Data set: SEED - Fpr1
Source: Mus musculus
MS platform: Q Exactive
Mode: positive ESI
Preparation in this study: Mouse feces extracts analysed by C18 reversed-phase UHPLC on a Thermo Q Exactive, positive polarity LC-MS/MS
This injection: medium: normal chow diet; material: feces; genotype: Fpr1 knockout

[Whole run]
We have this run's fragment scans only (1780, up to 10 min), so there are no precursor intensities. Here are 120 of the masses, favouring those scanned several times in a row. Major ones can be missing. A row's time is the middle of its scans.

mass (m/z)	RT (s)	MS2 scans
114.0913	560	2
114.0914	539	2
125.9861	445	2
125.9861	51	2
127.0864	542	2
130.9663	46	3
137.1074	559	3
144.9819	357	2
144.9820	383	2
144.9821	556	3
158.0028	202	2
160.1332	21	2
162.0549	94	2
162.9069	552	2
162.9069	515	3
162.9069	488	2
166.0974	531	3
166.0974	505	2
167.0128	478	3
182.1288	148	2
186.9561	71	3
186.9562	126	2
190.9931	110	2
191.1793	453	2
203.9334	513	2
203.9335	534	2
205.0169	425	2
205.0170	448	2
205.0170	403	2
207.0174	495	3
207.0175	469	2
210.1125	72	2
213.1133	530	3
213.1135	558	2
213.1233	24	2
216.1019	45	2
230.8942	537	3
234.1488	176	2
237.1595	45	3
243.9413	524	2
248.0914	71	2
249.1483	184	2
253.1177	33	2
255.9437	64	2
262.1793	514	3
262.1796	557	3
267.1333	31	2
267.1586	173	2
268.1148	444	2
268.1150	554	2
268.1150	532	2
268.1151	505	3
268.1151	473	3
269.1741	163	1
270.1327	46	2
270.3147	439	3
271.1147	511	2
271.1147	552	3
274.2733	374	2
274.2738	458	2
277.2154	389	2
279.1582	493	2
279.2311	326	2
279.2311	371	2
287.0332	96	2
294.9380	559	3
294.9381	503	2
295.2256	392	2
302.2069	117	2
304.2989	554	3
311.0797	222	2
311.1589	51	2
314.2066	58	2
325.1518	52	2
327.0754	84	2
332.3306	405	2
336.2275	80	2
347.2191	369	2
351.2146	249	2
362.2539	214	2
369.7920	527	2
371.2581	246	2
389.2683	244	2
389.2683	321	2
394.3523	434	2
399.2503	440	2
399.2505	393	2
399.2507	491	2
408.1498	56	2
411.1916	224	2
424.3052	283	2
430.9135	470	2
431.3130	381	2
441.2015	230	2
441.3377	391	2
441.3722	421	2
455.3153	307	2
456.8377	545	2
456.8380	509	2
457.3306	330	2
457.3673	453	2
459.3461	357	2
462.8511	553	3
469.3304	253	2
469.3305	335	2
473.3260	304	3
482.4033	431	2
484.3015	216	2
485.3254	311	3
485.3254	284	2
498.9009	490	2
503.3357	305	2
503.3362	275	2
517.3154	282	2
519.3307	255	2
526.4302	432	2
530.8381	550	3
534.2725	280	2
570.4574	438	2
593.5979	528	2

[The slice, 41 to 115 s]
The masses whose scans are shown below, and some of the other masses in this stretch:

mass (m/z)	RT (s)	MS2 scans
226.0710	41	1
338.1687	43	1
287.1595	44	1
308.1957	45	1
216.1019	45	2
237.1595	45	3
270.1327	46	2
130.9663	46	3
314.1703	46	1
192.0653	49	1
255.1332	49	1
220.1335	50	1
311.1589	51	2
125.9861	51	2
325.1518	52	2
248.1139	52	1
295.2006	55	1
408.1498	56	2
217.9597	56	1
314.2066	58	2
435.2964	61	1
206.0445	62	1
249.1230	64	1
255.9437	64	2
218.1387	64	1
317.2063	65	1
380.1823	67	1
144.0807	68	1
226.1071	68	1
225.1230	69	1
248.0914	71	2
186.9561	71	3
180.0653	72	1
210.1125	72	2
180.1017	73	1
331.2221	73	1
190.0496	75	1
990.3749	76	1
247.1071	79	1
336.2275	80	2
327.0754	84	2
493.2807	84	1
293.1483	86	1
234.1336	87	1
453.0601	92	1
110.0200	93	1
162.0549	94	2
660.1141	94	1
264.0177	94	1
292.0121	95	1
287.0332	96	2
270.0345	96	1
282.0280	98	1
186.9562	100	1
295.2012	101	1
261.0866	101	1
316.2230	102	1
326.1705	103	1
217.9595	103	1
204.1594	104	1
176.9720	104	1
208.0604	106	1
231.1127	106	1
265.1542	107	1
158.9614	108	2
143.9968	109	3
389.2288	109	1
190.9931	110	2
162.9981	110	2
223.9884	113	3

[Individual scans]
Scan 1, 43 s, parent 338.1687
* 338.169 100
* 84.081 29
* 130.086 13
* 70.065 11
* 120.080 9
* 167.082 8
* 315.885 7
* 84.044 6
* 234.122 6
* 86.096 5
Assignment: Tentative composition C16H24N3O5+. A better scan would help confirm this. Estimated probability 0.71.
Annotated peaks: m/z 338.169 C16H24N3O5+ (precursor) | m/z 234.122 C12H16N3O2+ | m/z 167.082 C8H11N2O2+ | m/z 130.086 C6H12NO2+ | m/z 120.080 C8H10N+ | m/z 86.096 C5H12N+ | m/z 84.081 C5H10N+ | m/z 84.044 C4H6NO+ | m/z 70.065 C4H8N+

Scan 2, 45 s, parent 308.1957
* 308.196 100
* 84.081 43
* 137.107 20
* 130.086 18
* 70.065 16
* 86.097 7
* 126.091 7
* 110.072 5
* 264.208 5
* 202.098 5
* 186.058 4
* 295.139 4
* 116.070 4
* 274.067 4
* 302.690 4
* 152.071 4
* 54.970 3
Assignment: Tentative composition C16H26N3O3+. Estimated probability 0.66.
Annotated peaks: m/z 308.196 C16H26N3O3+ (precursor) | m/z 264.208 C15H26N3O+ (CO2 lost) | m/z 202.098 C13H14O2+• | m/z 152.071 C8H10NO2+ | m/z 137.107 C8H13N2+ | m/z 130.086 C6H12NO2+ | m/z 126.091 C7H12NO+ | m/z 116.070 C5H10NO2+ | m/z 110.072 C5H8N3+ | m/z 86.097 C5H12N+ | m/z 84.081 C5H10N+ | m/z 70.065 C4H8N+

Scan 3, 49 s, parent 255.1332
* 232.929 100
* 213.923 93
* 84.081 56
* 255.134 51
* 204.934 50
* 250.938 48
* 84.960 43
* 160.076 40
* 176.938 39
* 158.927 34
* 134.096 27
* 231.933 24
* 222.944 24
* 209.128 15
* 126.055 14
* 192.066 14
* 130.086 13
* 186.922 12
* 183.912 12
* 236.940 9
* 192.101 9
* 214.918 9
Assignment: Ion formula C12H19N2O4+; adduct and structure open. A better scan would help confirm this. Some main peaks are unassigned, so the spectrum may be mixed.

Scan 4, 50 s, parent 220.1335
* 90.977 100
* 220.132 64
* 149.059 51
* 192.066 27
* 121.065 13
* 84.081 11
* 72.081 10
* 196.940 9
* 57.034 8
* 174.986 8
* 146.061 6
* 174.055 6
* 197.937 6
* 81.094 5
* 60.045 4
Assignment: Tentative composition C13H18NO2+. Another ion of the same compound would help confirm this.

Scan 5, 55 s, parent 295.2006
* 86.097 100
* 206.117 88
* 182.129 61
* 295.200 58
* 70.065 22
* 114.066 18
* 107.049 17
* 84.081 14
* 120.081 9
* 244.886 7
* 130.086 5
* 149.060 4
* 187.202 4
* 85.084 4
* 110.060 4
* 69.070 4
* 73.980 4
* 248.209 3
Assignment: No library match. No confident formula. Fragments with one fitting formula: 120.081 C8H10N+, 107.049 C7H7O+, 86.097 C5H12N+, 84.081 C5H10N+, 70.065 C4H8N+. Often a marker: 86.097 (leucine or isoleucine immonium), 70.065 (proline immonium); isomers are possible.

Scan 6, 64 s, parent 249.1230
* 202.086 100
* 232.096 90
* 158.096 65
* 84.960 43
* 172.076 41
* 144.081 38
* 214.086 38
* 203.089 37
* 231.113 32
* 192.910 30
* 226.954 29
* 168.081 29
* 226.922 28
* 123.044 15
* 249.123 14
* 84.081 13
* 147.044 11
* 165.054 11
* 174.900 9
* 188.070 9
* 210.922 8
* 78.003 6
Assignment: Tentative composition C13H17N2O3+. A better scan would help confirm this. Estimated probability 0.79.
Annotated peaks: m/z 249.123 C13H17N2O3+ (precursor) | m/z 232.096 C13H14NO3+ (NH3 lost) | m/z 231.113 C13H15N2O2+ (H2O lost) | m/z 214.086 C13H12NO2+ (H2O + NH3 lost) | m/z 202.086 C12H12NO2+ (CH5NO lost) | m/z 188.070 C11H10NO2+ (C2H7NO lost) | m/z 172.076 C11H10NO+ (C2H7NO2 lost) | m/z 168.081 C12H10N+ | m/z 165.054 C9H9O3+ (C4H8N2 lost) | m/z 158.096 C11H12N+ (C2H5NO3 lost) | m/z 147.044 C9H7O2+ | m/z 144.081 C10H10N+ | m/z 123.044 C7H7O2+ | m/z 84.081 C5H10N+

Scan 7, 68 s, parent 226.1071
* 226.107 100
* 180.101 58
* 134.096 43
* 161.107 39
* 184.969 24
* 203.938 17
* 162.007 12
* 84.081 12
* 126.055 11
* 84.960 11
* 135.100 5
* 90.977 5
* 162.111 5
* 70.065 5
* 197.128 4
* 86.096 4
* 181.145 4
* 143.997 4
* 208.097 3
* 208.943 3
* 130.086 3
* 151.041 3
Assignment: C11H16NO4+; most likely C11H15NO4 as [M+H]+. No structure assigned. Estimated probability 0.90. Class: Carboxylic acids and derivatives. A better scan would help confirm this.
Annotated peaks: m/z 226.107 C11H16NO4+ (precursor) | m/z 208.097 C11H14NO3+ (H2O lost) | m/z 180.101 C10H14NO2+ (CH2O2 lost) | m/z 134.096 C9H12N+ (C2H4O4 lost) | m/z 130.086 C6H12NO2+ (C5H4O2 lost) | m/z 126.055 C6H8NO2+ | m/z 86.096 C5H12N+ | m/z 84.081 C5H10N+ | m/z 70.065 C4H8N+

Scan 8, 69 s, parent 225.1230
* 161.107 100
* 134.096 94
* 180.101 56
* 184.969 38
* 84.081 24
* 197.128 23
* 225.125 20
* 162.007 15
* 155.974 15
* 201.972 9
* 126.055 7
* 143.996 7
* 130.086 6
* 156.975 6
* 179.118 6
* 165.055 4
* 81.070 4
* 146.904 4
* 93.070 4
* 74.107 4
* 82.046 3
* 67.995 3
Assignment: C11H17N2O3+; most likely C11H16N2O3 as [M+H]+. No structure assigned. Estimated probability 0.84. Class: Carboxylic acids and derivatives.
Ranked candidates for C11H16N2O3 [M+H]+: 2-amino-6-(2-formylpyrrol-1-yl)hexanoic acid, NC(CCCCn1cccc1C=O)C(=O)O, p=0.52 | other, p=0.48
Annotated peaks: m/z 225.125 C11H17N2O3+ (precursor) | m/z 197.128 C10H17N2O2+ (CO lost) | m/z 180.101 C10H14NO2+ (CH3NO lost) | m/z 179.118 C10H15N2O+ (CH2O2 lost) | m/z 165.055 C9H9O3+ (C2H8N2 lost) | m/z 161.107 C10H13N2+ (CH2O2 + H2O lost) | m/z 134.096 C9H12N+ (C2H5NO3 lost) | m/z 130.086 C6H12NO2+ (C5H5NO lost) | m/z 126.055 C6H8NO2+ (C5H9NO lost) | m/z 84.081 C5H10N+

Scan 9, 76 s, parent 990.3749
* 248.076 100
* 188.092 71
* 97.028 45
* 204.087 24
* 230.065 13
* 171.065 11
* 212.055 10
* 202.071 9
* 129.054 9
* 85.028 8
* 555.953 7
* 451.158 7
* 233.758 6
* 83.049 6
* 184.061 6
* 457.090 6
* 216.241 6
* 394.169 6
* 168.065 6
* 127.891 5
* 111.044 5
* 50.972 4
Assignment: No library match. No confident formula. Fragments with one fitting formula: 168.065 C8H10NO3+, 85.028 C4H5O2+, 83.049 C5H7O+.

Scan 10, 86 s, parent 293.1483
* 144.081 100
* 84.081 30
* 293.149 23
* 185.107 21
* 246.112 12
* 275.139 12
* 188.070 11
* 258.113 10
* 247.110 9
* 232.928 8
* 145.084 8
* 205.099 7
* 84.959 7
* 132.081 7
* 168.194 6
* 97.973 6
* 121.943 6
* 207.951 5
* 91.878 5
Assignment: C15H21N2O4+; most likely C15H20N2O4 as [M+H]+. No structure assigned. Estimated probability 0.70.
Annotated peaks: m/z 293.149 C15H21N2O4+ (precursor) | m/z 275.139 C15H19N2O3+ (H2O lost) | m/z 258.113 C15H16NO3+ (H2O + NH3 lost) | m/z 246.112 C14H16NO3+ (CH5NO lost) | m/z 188.070 C11H10NO2+ | m/z 185.107 C12H13N2+ | m/z 144.081 C10H10N+ | m/z 132.081 C9H10N+ | m/z 84.081 C5H10N+

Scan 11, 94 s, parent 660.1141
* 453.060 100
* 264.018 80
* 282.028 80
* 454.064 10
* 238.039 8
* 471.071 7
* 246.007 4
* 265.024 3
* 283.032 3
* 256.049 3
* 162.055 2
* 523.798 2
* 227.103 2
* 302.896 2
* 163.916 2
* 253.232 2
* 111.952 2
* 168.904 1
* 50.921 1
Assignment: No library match. Candidate ion formulas, none certain: C25H30N3O14S2+ 0.16.

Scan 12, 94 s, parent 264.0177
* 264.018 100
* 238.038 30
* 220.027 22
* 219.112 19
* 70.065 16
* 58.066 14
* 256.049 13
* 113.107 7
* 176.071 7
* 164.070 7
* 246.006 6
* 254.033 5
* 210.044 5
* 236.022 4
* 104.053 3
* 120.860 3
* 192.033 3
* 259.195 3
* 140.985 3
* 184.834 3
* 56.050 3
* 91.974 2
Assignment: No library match. No confident formula. Precursor loses CO to 236.022, CO2 to 220.027. Fragments with one fitting formula: 70.065 C4H8N+, 58.066 C3H8N+, 56.050 C3H6N+. Often a marker: 70.065 (proline immonium); isomers are possible.

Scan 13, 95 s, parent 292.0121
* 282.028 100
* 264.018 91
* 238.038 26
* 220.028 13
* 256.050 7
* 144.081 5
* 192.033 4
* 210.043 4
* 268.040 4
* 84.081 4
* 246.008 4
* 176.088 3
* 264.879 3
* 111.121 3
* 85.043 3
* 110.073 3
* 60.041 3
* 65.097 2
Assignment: Likely metal adduct ion. Estimated probability 0.54.

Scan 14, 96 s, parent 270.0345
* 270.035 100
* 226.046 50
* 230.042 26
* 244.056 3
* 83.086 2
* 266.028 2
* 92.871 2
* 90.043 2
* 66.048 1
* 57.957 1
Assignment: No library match. Candidate ion formulas, none certain: C5H14NNaO8P+ 0.22. Precursor loses CO2 to 226.046.

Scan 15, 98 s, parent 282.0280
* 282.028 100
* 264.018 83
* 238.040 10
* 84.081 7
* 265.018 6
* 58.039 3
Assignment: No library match. No confident formula. Precursor loses H2O to 264.018, CO2 to 238.040. Fragments with one fitting formula: 84.081 C5H10N+.

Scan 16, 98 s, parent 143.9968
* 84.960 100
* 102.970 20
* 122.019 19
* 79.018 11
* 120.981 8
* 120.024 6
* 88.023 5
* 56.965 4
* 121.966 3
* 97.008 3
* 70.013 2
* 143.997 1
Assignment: Likely inorganic or metal-containing ion. A better scan would help confirm this. Estimated probability 0.78.

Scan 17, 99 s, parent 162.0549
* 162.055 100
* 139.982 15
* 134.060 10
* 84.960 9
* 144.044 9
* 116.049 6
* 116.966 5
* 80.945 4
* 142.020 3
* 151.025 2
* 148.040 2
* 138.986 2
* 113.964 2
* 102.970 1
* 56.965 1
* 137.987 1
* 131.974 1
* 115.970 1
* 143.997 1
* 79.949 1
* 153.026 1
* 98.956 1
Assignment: C9H8NO2+; most likely C9H7NO2 as [M+H]+. No structure assigned.

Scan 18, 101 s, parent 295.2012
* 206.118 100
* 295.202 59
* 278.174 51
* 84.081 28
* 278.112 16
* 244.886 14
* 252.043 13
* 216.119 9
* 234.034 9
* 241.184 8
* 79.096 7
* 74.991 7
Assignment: Ion formula C16H27N2O3+; adduct and structure open. A better scan would help confirm this. Estimated probability 0.97.
Annotated peaks: m/z 295.202 C16H27N2O3+ (precursor) | m/z 278.174 C16H24NO3+ (NH3 lost) | m/z 206.118 C12H16NO2+ (C4H11NO lost) | m/z 84.081 C5H10N+

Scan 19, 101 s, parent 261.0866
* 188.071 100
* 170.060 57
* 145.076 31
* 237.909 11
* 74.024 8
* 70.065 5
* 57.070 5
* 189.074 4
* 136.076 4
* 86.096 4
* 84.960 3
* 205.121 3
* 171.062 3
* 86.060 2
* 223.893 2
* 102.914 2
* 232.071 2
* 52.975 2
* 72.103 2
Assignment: Likely O=C(O)C1Cc2c([nH]c3ccccc23)C(C(=O)O)N1 (C13H12N2O4, [M+H]+). Estimated probability 0.72.
Ranked candidates for C13H12N2O4 [M+H]+: O=C(O)C1Cc2c([nH]c3ccccc23)C(C(=O)O)N1, p=0.72 | other, p=0.28
Annotated peaks: m/z 188.071 C11H10NO2+ (C2H3NO2 lost) | m/z 170.060 C11H8NO+ (C2H5NO3 lost) | m/z 145.076 C9H9N2+ | m/z 74.024 C2H4NO2+ | m/z 70.065 C4H8N+

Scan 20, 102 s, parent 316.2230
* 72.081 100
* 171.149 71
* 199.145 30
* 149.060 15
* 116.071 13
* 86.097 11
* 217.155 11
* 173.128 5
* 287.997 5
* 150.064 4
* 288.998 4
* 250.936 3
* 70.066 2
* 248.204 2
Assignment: [M+H]+ of C15H29N3O4; probably CC(C)C(N)C(=O)NC(C(=O)NC(C(=O)O)C(C)C)C(C)C or a near isomer. Estimated probability 0.70. Class: Polypeptides.
Annotated peaks: m/z 217.155 C10H21N2O3+ (C5H9NO lost) | m/z 199.145 C10H19N2O2+ | m/z 173.128 C8H17N2O2+ | m/z 171.149 C9H19N2O+ | m/z 149.060 C9H9O2+ | m/z 116.071 C5H10NO2+ | m/z 86.097 C5H12N+ | m/z 72.081 C4H10N+

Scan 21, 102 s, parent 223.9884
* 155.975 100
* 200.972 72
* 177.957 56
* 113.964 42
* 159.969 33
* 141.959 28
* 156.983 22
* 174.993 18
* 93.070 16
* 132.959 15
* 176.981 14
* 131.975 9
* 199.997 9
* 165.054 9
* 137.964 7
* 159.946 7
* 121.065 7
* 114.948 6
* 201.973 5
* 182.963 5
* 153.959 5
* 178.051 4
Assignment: Likely inorganic or metal-containing ion. Estimated probability 0.80.

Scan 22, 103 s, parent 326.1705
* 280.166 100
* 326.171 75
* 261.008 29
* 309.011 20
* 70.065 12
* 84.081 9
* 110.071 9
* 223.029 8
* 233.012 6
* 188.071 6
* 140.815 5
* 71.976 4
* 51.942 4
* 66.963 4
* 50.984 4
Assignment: Tentative composition C15H24N3O5+. Estimated probability 0.66.
Ranked candidates for C15H23N3O5 [M+H]+: O=C(O)CCCCCCCC(=O)NC(Cc1cnc[nH]1)C(=O)O (in silico), p=0.20 | other, p=0.80
Annotated peaks: m/z 326.171 C15H24N3O5+ (precursor) | m/z 280.166 C14H22N3O3+ (CH2O2 lost) | m/z 110.071 C5H8N3+ | m/z 84.081 C5H10N+ | m/z 70.065 C4H8N+

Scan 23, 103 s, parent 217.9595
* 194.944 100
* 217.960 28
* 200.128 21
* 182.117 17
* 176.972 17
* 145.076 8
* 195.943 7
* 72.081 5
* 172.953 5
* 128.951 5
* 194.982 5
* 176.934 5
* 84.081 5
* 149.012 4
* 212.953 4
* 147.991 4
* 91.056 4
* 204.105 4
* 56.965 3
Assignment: Likely inorganic or metal-containing ion. A better scan would help confirm this. Estimated probability 0.78.

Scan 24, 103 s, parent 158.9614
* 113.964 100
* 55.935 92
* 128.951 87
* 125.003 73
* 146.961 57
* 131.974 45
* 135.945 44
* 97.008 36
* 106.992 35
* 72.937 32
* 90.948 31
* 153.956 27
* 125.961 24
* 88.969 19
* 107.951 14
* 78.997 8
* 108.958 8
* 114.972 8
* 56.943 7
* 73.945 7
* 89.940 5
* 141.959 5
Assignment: Likely salt cluster ion. Estimated probability 0.80.

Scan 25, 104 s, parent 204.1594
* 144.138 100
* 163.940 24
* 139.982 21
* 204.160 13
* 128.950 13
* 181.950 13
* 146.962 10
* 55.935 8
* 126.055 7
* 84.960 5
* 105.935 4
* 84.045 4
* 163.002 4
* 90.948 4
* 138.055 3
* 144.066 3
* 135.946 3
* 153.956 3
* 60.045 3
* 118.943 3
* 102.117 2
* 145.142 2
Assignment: Tentative composition C10H22NO3+. Estimated probability 0.78.
Annotated peaks: m/z 204.160 C10H22NO3+ (precursor) | m/z 144.138 C8H18NO+ (C2H4O2 lost) | m/z 84.045 C4H6NO+

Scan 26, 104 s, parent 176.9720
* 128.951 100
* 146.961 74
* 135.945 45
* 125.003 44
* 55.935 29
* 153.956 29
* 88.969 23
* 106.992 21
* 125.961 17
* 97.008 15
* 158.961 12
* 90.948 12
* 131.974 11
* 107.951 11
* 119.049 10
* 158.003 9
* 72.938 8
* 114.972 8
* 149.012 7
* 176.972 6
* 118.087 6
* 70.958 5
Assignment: Likely inorganic or metal-containing ion. Estimated probability 0.80.

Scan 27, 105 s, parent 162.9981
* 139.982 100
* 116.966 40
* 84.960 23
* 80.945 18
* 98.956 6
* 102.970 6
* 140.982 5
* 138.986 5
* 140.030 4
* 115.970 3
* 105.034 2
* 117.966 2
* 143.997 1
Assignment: Likely inorganic or metal-containing ion. Estimated probability 0.80.

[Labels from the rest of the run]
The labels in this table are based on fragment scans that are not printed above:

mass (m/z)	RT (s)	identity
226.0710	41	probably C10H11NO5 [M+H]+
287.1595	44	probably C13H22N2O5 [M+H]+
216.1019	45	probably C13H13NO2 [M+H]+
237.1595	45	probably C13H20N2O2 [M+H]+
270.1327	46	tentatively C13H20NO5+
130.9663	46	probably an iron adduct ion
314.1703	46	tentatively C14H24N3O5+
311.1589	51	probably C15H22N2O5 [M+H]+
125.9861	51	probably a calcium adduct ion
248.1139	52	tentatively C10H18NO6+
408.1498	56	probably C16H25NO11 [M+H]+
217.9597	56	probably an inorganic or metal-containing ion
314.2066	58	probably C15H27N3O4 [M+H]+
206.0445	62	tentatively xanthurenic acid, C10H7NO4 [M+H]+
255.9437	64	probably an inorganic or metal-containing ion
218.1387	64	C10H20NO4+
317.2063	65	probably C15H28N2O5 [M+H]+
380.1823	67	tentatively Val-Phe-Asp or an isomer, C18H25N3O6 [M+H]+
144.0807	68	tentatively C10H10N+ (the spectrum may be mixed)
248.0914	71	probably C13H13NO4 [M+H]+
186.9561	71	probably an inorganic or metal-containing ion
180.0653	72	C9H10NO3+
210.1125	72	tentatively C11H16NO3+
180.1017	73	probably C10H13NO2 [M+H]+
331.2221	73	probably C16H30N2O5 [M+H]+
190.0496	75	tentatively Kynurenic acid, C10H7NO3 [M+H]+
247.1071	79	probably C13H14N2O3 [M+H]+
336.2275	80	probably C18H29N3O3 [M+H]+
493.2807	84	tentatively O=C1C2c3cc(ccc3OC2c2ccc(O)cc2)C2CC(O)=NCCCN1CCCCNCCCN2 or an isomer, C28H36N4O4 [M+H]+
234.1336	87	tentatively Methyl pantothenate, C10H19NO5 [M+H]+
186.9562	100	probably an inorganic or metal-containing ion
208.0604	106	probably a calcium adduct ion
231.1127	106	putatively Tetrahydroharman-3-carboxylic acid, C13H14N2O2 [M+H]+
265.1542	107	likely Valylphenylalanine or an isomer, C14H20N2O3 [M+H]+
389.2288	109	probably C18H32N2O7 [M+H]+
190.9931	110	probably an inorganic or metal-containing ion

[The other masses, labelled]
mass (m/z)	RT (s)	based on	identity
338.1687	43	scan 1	tentatively C16H24N3O5+
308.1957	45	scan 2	tentatively C16H26N3O3+
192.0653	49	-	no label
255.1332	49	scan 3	probably C12H19N2O4+ (the spectrum may be mixed)
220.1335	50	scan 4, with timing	probably [M+H-NH3]+ of the molecule that gives 237.1595 (C13H20N2O2)
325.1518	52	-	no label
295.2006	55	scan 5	no label
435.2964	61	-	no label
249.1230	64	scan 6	tentatively C13H17N2O3+
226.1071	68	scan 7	probably C11H15NO4 [M+H]+
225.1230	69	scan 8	probably C11H16N2O3 [M+H]+
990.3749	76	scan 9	no label
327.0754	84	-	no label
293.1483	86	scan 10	probably C15H20N2O4 [M+H]+
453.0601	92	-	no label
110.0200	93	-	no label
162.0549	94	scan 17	probably C9H7NO2 [M+H]+
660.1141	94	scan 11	no label
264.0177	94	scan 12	no label
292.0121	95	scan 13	probably a metal adduct ion
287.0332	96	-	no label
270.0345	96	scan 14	no label
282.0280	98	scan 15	no label
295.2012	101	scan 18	probably C16H27N2O3+
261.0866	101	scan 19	likely O=C(O)C1Cc2c([nH]c3ccccc23)C(C(=O)O)N1, C13H12N2O4 [M+H]+
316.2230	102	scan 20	likely CC(C)C(N)C(=O)NC(C(=O)NC(C(=O)O)C(C)C)C(C)C or an isomer, C15H29N3O4 [M+H]+
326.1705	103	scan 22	tentatively C15H24N3O5+
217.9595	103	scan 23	probably an inorganic or metal-containing ion
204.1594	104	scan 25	tentatively C10H22NO3+
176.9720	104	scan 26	probably an inorganic or metal-containing ion
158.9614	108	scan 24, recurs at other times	probably a salt cluster ion (perhaps background, or a peak's tail)
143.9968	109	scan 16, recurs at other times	probably an inorganic or metal-containing ion (perhaps background, or a peak's tail)
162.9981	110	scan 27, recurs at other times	probably an inorganic or metal-containing ion (perhaps background, or a peak's tail)
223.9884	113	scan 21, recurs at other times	probably an inorganic or metal-containing ion (perhaps background, or a peak's tail)

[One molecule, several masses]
- At 45 s, 2 masses probably come from one molecule, C13H20N2O2: 237.1595 [M+H]+ and 220.1335 [M+H-NH3]+.